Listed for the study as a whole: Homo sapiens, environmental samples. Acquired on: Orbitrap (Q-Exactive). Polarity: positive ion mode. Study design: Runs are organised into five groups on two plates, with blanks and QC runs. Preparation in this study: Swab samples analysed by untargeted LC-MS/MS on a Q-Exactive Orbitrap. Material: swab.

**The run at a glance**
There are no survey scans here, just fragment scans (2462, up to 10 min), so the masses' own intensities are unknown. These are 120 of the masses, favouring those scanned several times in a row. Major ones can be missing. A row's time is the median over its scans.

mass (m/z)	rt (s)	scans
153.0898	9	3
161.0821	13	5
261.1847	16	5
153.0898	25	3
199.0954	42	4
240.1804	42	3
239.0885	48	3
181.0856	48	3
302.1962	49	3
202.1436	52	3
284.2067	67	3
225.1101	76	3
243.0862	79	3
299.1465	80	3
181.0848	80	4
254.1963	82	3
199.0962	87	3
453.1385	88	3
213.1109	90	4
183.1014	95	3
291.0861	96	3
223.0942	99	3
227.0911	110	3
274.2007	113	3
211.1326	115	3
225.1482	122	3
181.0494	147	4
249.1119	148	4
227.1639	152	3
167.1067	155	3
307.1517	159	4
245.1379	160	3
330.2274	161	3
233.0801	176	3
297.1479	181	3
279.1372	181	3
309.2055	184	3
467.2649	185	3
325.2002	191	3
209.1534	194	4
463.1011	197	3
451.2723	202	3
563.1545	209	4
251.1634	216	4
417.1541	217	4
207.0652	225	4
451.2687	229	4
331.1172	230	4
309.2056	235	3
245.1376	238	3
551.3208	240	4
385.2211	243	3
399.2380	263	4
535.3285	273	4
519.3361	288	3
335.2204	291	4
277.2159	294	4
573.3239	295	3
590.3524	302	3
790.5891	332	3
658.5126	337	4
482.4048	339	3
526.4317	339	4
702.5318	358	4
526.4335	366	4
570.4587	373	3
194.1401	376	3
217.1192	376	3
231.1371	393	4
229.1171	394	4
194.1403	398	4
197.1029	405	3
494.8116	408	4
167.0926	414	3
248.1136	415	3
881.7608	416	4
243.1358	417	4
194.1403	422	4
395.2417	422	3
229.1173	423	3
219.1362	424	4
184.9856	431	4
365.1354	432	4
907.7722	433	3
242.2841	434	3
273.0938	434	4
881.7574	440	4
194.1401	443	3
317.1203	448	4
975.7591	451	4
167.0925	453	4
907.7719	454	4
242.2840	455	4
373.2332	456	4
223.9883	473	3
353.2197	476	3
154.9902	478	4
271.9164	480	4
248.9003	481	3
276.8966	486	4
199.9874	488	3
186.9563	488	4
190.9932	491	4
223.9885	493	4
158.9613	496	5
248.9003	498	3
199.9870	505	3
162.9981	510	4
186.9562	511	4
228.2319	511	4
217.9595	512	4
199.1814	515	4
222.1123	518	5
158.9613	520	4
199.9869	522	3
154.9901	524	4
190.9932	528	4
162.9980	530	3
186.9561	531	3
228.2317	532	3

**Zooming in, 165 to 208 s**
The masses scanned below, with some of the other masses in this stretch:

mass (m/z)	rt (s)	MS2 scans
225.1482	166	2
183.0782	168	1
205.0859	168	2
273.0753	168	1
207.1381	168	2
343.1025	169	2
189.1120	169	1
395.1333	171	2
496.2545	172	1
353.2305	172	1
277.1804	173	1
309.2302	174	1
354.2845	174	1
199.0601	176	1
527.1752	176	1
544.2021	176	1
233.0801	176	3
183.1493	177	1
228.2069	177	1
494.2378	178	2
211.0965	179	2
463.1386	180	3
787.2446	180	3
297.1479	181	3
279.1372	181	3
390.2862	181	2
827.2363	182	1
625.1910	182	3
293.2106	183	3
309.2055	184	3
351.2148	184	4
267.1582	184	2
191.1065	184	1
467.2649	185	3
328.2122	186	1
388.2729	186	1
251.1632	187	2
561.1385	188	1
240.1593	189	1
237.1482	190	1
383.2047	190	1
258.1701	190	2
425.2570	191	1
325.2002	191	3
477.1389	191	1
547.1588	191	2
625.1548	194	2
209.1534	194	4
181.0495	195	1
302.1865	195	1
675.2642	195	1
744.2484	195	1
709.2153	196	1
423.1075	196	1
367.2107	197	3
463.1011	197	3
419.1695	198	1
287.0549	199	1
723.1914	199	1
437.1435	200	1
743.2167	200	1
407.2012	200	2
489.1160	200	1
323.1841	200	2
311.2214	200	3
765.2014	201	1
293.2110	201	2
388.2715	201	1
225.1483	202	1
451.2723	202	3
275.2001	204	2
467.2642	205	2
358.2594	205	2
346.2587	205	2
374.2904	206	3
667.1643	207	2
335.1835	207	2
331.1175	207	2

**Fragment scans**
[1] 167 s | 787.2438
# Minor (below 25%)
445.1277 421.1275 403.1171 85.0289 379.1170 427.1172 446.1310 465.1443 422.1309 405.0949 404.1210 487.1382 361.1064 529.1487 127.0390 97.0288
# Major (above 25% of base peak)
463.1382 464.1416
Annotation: Peaks explained: 463.1382 C26H23O8+, 445.1277 C26H21O7+, 421.1275 C24H21O7+, 403.1171 C24H19O6+. Ion C38H43O18+, likely [M+H]+ of C38H42O18; structure open. Estimated probability 0.99.

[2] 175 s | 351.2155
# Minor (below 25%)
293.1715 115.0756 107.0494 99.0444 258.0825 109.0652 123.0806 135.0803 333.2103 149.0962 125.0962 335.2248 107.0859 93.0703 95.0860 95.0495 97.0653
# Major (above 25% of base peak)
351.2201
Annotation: Small ions: 149.0962 C10H13O+, 115.0756 C6H11O2+, 109.0652 C7H9O+, 107.0494 C7H7O+, 99.0444 C5H7O2+. Formula: undetermined. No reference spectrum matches.

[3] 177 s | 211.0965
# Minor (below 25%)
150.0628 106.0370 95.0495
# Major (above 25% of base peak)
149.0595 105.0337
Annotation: Fragments: 149.0595 C9H9O2+, 105.0337 C7H5O+. [M+H]+ of C11H14O4, probably 2-(2-Hydroxyethoxy)ethyl benzoate, O=C(OCCOCCO)c1ccccc1. Estimated probability 0.76. Likely class: Benzene and substituted derivatives.
Ranked candidates for C11H14O4 [M+H]+: 0.76 2-(2-Hydroxyethoxy)ethyl benzoate, O=C(OCCOCCO)c1ccccc1; 0.24 other

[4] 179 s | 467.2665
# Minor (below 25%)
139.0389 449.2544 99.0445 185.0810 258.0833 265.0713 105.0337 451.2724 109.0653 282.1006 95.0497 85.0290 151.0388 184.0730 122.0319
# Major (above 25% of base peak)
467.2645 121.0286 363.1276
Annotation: Small ions: 139.0389 C7H7O3+, 109.0653 C7H9O+, 99.0445 C5H7O2+, 95.0497 C6H7O+, 85.0290 C4H5O2+. Formula: undetermined. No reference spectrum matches.

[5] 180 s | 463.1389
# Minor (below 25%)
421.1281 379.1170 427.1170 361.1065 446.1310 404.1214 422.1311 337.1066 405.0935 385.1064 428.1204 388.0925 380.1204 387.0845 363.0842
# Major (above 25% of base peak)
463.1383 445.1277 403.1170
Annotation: Neutral losses: C2H2O to 421.1281. Tentatively CC(=O)c1c(C)c(-c2c(C)c(C(C)=O)c(O)c3c(O)cc(O)cc23)c2cc(O)cc(O)c2c1O or a related isomer (C26H22O8, [M+H]+). Estimated probability 0.50.
Ranked candidates for C26H22O8 [M+H]+: 0.35 CC(=O)c1c(C)c(-c2c(C)c(C(C)=O)c(O)c3c(O)cc(O)cc23)c2cc(O)cc(O)c2c1O; 0.65 other

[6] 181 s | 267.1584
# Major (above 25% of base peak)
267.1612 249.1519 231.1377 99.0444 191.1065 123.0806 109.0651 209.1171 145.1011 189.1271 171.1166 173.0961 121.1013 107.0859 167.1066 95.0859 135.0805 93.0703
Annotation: Neutral losses: 2 H2O to 231.1377. Small ions: 145.1011 C11H13+, 109.0651 C7H9O+, 107.0859 C8H11+, 99.0444 C5H7O2+, 95.0859 C7H11+. Formula: undetermined. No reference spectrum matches.

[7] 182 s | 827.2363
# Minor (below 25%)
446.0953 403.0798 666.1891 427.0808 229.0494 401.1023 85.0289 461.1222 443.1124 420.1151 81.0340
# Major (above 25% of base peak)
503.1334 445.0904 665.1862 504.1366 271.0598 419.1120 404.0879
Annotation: Neutral losses: C6H10O5 to 665.1862, C12H20O10 to 503.1334. Fragment formulas: 665.1862 C34H33O14+, 503.1334 C28H23O9+, 271.0598 C15H11O5+. Ion C40H43O19+, likely [M+H]+ of C40H42O19; structure open. Estimated probability 0.86.

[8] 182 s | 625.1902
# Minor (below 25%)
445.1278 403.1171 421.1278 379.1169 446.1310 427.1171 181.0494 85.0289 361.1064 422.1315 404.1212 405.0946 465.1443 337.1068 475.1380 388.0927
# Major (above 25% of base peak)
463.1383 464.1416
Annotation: Peaks explained: 463.1383 C26H23O8+, 445.1278 C26H21O7+, 403.1171 C24H19O6+. Ion C32H33O13+, likely [M+H]+ of C32H32O13; structure open. Estimated probability 0.99.

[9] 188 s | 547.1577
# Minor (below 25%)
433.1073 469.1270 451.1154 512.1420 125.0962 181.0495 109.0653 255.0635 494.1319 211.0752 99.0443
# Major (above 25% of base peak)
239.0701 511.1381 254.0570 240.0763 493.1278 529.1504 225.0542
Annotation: Peaks explained: 511.1381 C30H23O8+, 493.1278 C30H21O7+, 239.0701 C15H11O3+. Ion C30H27O10+, likely [M+H]+ of C30H26O10; structure open. Estimated probability 0.94.

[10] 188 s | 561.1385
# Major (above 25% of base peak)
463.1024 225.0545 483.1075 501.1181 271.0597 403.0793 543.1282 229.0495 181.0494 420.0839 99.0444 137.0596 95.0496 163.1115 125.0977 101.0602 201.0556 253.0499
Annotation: Neutral losses: H2O to 543.1282, C2H4O2 to 501.1181. Assigned ions: 463.1024 C25H19O9+, 225.0545 C14H9O3+. Ion C30H25O11+, likely [M+H]+ of C30H24O11; structure open. Estimated probability 0.84.

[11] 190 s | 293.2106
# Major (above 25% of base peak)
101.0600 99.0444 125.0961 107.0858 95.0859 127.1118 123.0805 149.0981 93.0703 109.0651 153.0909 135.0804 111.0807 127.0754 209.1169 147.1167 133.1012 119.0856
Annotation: Peaks explained: 107.0858 C8H11+, 101.0600 C5H9O2+, 99.0444 C5H7O2+, 95.0859 C7H11+. Ion formula C18H29O3+; adduct and structure open. Estimated probability 1.00.

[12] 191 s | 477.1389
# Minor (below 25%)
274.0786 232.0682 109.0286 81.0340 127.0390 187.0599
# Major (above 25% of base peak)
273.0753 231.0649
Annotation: Peaks explained: 273.0753 C15H13O5+, 231.0649 C13H11O4+. Ion C23H25O11+, likely [M+H]+ of C23H24O11; structure open. Estimated probability 0.96.
Ranked candidates for C23H24O11 [M+H]+: 0.11 CC(=O)C=C1OCc2cc3cc(O)cc(OC4OC(COC(C)=O)C(O)C(O)C4O)c3c(O)c21; 0.08 CC(=O)OCC1OC(Oc2cc(O)cc3cc4c5c(c23)OCC5(O)OC(C)=C4)C(O)C(O)C1O; 0.81 other

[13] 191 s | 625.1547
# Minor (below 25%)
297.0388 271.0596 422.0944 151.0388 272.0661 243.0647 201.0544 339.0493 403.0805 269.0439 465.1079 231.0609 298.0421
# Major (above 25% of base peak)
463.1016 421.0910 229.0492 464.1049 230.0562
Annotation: Neutral losses: C6H10O5 to 463.1016. Best ion formula, uncertain: C31H29O14+. Estimated probability 0.50.

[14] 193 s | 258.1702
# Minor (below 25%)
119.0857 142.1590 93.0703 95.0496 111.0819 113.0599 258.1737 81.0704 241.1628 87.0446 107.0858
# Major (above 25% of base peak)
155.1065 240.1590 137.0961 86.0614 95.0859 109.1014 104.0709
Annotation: Peaks explained: 240.1590 C13H22NO3+, 155.1065 C9H15O2+. Ion formula C13H24NO4+; adduct and structure open. Estimated probability 0.99.

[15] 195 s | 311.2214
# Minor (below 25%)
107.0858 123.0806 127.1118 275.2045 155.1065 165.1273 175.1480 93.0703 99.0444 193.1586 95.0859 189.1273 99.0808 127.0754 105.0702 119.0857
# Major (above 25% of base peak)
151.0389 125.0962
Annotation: Assigned product ions: 175.1480 C13H19+, 165.1273 C11H17O+, 155.1065 C9H15O2+, 151.0389 C8H7O3+, 127.1118 C8H15O+, 107.0858 C8H11+. Ion formula C18H31O4+; adduct and structure open. Estimated probability 0.99.

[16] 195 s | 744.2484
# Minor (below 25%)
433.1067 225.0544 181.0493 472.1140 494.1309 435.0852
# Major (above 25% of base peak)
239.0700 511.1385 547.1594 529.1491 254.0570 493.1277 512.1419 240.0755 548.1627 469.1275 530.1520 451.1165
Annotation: Peaks explained: 547.1594 C30H27O10+, 239.0700 C15H11O3+, 225.0544 C14H9O3+, 181.0493 C9H9O4+. Best ion formula, uncertain: C36H42NO16+. Estimated probability 0.83.

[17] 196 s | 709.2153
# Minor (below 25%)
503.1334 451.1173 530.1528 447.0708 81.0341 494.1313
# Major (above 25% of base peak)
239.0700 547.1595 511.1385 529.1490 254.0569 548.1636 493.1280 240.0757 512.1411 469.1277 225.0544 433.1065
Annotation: Small ions: 81.0341 C5H5O+. Formula: undetermined. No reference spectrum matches.

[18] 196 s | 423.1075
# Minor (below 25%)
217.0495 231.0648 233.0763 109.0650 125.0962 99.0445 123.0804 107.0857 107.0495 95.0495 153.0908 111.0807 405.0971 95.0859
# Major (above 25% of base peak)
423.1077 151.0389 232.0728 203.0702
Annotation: Assigned product ions: 231.0648 C13H11O4+, 217.0495 C12H9O4+, 203.0702 C12H11O3+, 151.0389 C8H7O3+, 109.0650 C7H9O+, 99.0445 C5H7O2+. Best ion formula, uncertain: C23H19O8+. Estimated probability 0.82.

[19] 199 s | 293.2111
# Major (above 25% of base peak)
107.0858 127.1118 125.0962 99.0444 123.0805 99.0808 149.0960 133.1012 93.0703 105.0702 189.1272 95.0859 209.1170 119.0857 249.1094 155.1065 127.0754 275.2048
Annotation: Assigned ions: 127.1118 C8H15O+, 107.0858 C8H11+. Ion formula C18H29O3+; adduct and structure open. Estimated probability 1.00.

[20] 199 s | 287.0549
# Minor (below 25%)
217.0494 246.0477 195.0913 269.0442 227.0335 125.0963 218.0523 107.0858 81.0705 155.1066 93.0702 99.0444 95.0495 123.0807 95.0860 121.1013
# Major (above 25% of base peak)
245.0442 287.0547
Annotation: Fragments: 269.0442 C15H9O5+, 245.0442 C13H9O5+, 227.0335 C13H7O4+, 217.0494 C12H9O4+. Ion formula C15H11O6+; adduct and structure open. Estimated probability 1.00.

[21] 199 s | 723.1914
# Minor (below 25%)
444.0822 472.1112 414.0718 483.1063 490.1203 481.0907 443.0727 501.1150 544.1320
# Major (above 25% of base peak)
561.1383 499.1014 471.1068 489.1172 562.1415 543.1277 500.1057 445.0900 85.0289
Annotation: Neutral losses: C6H10O5 to 561.1383, C6H12O6 to 543.1277. Assigned ions: 561.1383 C30H25O11+, 499.1014 C28H19O9+. Best ion formula, uncertain: C36H35O16+. Estimated probability 0.51.

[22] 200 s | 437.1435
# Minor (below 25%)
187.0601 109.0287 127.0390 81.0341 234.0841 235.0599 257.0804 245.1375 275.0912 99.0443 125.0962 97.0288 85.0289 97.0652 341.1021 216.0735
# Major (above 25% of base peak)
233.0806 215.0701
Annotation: Assigned product ions: 233.0806 C13H13O4+, 215.0701 C13H11O3+, 187.0601 C8H11O5+. Ion C21H25O10+, likely [M+H]+ of C21H24O10; structure open. Estimated probability 0.99.
Ranked candidates for C21H24O10 [M+H]+: 0.19 CC(=O)OCC1OC(Oc2cc(O)cc3cc(C)c(C(C)=O)c(O)c23)C(O)C(O)C1O (in silico); 0.81 other

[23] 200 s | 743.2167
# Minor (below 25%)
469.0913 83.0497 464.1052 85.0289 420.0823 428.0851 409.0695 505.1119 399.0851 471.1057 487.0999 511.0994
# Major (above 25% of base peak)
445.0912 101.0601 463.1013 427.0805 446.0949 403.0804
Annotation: Small ions: 101.0601 C5H9O2+, 85.0289 C4H5O2+, 83.0497 C5H7O+. Formula: undetermined. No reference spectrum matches.

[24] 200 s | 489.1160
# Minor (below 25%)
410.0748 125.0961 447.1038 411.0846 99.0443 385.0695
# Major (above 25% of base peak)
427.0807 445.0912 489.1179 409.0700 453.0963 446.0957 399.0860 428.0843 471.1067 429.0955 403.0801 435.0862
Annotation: Neutral losses: H2O to 471.1067, 2 H2O to 453.0963, 3 H2O to 435.0862, C2H4O2 to 429.0955. Small ions: 99.0443 C5H7O2+. Formula: undetermined. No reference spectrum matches.

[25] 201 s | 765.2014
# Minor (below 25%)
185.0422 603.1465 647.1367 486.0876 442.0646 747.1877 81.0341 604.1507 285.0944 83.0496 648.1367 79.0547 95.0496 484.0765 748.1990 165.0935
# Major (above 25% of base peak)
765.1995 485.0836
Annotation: Small ions: 95.0496 C6H7O+, 83.0496 C5H7O+, 81.0341 C5H5O+, 79.0547 C6H7+. Formula: undetermined. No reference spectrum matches.

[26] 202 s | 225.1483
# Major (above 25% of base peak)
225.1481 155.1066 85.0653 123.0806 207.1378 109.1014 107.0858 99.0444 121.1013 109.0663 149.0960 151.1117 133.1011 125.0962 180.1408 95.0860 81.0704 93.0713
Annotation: Ion formula C13H21O3+; adduct and structure open. Estimated probability 1.00.

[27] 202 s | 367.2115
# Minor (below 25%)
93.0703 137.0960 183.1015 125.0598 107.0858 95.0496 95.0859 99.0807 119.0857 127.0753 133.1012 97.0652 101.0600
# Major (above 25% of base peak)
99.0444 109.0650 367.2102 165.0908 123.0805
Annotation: Peaks explained: 165.0908 C10H13O2+, 109.0650 C7H9O+, 99.0444 C5H7O2+. Best ion formula, uncertain: C20H31O6+. Estimated probability 0.67.

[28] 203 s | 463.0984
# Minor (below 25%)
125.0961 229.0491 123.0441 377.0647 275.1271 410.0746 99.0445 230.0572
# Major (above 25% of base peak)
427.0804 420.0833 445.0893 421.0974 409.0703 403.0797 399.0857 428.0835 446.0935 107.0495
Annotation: Neutral losses: H2O to 445.0893. Small ions: 123.0441 C7H7O2+, 107.0495 C7H7O+, 99.0445 C5H7O2+. Formula candidates: C23H20NaO9+, score 0.39. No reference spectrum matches.

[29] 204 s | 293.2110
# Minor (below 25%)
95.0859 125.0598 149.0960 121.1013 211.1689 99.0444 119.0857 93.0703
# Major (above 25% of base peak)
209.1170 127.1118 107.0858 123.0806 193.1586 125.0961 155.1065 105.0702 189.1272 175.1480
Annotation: Assigned ions: 209.1170 C12H17O3+, 193.1586 C13H21O+, 127.1118 C8H15O+, 107.0858 C8H11+. Ion formula C18H29O3+; adduct and structure open. Estimated probability 0.99.

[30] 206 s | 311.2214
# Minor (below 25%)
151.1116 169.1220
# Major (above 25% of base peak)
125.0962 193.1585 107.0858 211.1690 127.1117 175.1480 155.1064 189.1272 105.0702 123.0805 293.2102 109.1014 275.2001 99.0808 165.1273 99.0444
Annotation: Assigned product ions: 211.1690 C13H23O2+, 193.1585 C13H21O+, 127.1117 C8H15O+, 107.0858 C8H11+. Ion formula C18H31O4+; adduct and structure open. Estimated probability 1.00.

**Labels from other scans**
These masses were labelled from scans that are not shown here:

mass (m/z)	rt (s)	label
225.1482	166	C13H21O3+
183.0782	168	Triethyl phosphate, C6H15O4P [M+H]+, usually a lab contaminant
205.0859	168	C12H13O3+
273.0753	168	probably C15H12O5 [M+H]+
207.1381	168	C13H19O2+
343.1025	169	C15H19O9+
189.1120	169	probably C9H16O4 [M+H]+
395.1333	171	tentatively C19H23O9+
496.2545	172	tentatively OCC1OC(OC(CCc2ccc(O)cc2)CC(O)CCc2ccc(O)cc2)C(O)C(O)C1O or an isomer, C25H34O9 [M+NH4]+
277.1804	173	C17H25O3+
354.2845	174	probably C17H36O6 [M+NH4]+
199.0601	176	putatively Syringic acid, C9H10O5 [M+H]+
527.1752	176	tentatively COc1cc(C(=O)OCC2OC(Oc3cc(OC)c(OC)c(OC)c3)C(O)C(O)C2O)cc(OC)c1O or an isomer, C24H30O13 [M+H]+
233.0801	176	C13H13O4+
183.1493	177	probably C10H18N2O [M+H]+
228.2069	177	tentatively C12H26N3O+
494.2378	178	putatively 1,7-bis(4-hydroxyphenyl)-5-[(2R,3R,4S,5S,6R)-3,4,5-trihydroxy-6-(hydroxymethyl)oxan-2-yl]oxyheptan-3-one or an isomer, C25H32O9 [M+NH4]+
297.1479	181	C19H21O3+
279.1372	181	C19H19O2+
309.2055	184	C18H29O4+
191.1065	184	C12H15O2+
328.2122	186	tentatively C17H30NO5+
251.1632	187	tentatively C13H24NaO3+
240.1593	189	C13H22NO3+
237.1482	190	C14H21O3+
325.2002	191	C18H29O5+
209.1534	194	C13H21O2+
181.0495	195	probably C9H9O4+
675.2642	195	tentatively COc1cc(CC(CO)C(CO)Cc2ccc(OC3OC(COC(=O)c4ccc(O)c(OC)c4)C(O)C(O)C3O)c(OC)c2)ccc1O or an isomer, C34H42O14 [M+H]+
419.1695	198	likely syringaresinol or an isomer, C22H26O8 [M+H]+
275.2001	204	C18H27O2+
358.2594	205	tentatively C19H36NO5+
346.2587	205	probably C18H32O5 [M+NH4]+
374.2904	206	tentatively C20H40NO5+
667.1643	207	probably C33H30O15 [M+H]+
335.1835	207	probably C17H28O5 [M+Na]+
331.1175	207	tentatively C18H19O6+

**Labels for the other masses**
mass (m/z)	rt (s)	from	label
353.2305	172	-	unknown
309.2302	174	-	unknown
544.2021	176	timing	probably [M+NH4]+ of the molecule that gives 527.1752 (C24H30O13)
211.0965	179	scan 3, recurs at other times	likely 2-(2-Hydroxyethoxy)ethyl benzoate, C11H14O4 [M+H]+, usually a lab contaminant (perhaps background, or a peak's tail)
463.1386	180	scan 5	tentatively CC(=O)c1c(C)c(-c2c(C)c(C(C)=O)c(O)c3c(O)cc(O)cc23)c2cc(O)cc(O)c2c1O or an isomer, C26H22O8 [M+H]+
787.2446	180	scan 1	probably C38H42O18 [M+H]+
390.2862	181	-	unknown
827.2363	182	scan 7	probably C40H42O19 [M+H]+
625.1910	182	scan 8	probably C32H32O13 [M+H]+
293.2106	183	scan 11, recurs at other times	C18H29O3+ (perhaps background, or a peak's tail)
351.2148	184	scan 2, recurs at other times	unknown (perhaps background, or a peak's tail)
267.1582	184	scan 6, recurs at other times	unknown (perhaps background, or a peak's tail)
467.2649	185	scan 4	unknown
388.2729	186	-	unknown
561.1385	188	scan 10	probably C30H24O11 [M+H]+
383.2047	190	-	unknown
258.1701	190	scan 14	C13H24NO4+
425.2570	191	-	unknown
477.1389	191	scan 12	probably C23H24O11 [M+H]+
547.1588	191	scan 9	probably C30H26O10 [M+H]+
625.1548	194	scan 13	tentatively C31H29O14+
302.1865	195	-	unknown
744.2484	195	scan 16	tentatively C36H42NO16+
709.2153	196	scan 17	unknown
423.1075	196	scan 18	tentatively C23H19O8+
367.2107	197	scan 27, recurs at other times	tentatively C20H31O6+ (perhaps background, or a peak's tail)
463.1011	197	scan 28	unknown
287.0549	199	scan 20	C15H11O6+
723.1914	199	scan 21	tentatively C36H35O16+
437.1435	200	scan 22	probably C21H24O10 [M+H]+
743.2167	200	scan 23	unknown
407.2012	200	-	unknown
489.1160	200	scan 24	unknown
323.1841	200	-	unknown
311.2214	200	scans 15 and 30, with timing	probably [M+H-H2O]+ of the molecule that gives 346.2587 (C18H32O5)
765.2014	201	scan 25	unknown
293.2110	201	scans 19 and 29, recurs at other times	C18H29O3+ (perhaps background, or a peak's tail)
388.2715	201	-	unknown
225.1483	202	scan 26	C13H21O3+
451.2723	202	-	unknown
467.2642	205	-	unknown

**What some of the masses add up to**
- At 176 s, 2 masses probably come from one molecule, tentatively COc1cc(C(=O)OCC2OC(Oc3cc(OC)c(OC)c(OC)c3)C(O)C(O)C2O)cc(OC)c1O or an isomer (C24H30O13): 527.1752 [M+H]+ and 544.2021 [M+NH4]+.
- At 205 s, 2 masses probably come from one molecule, C18H32O5: 346.2587 [M+NH4]+ and 311.2214 [M+H-H2O]+.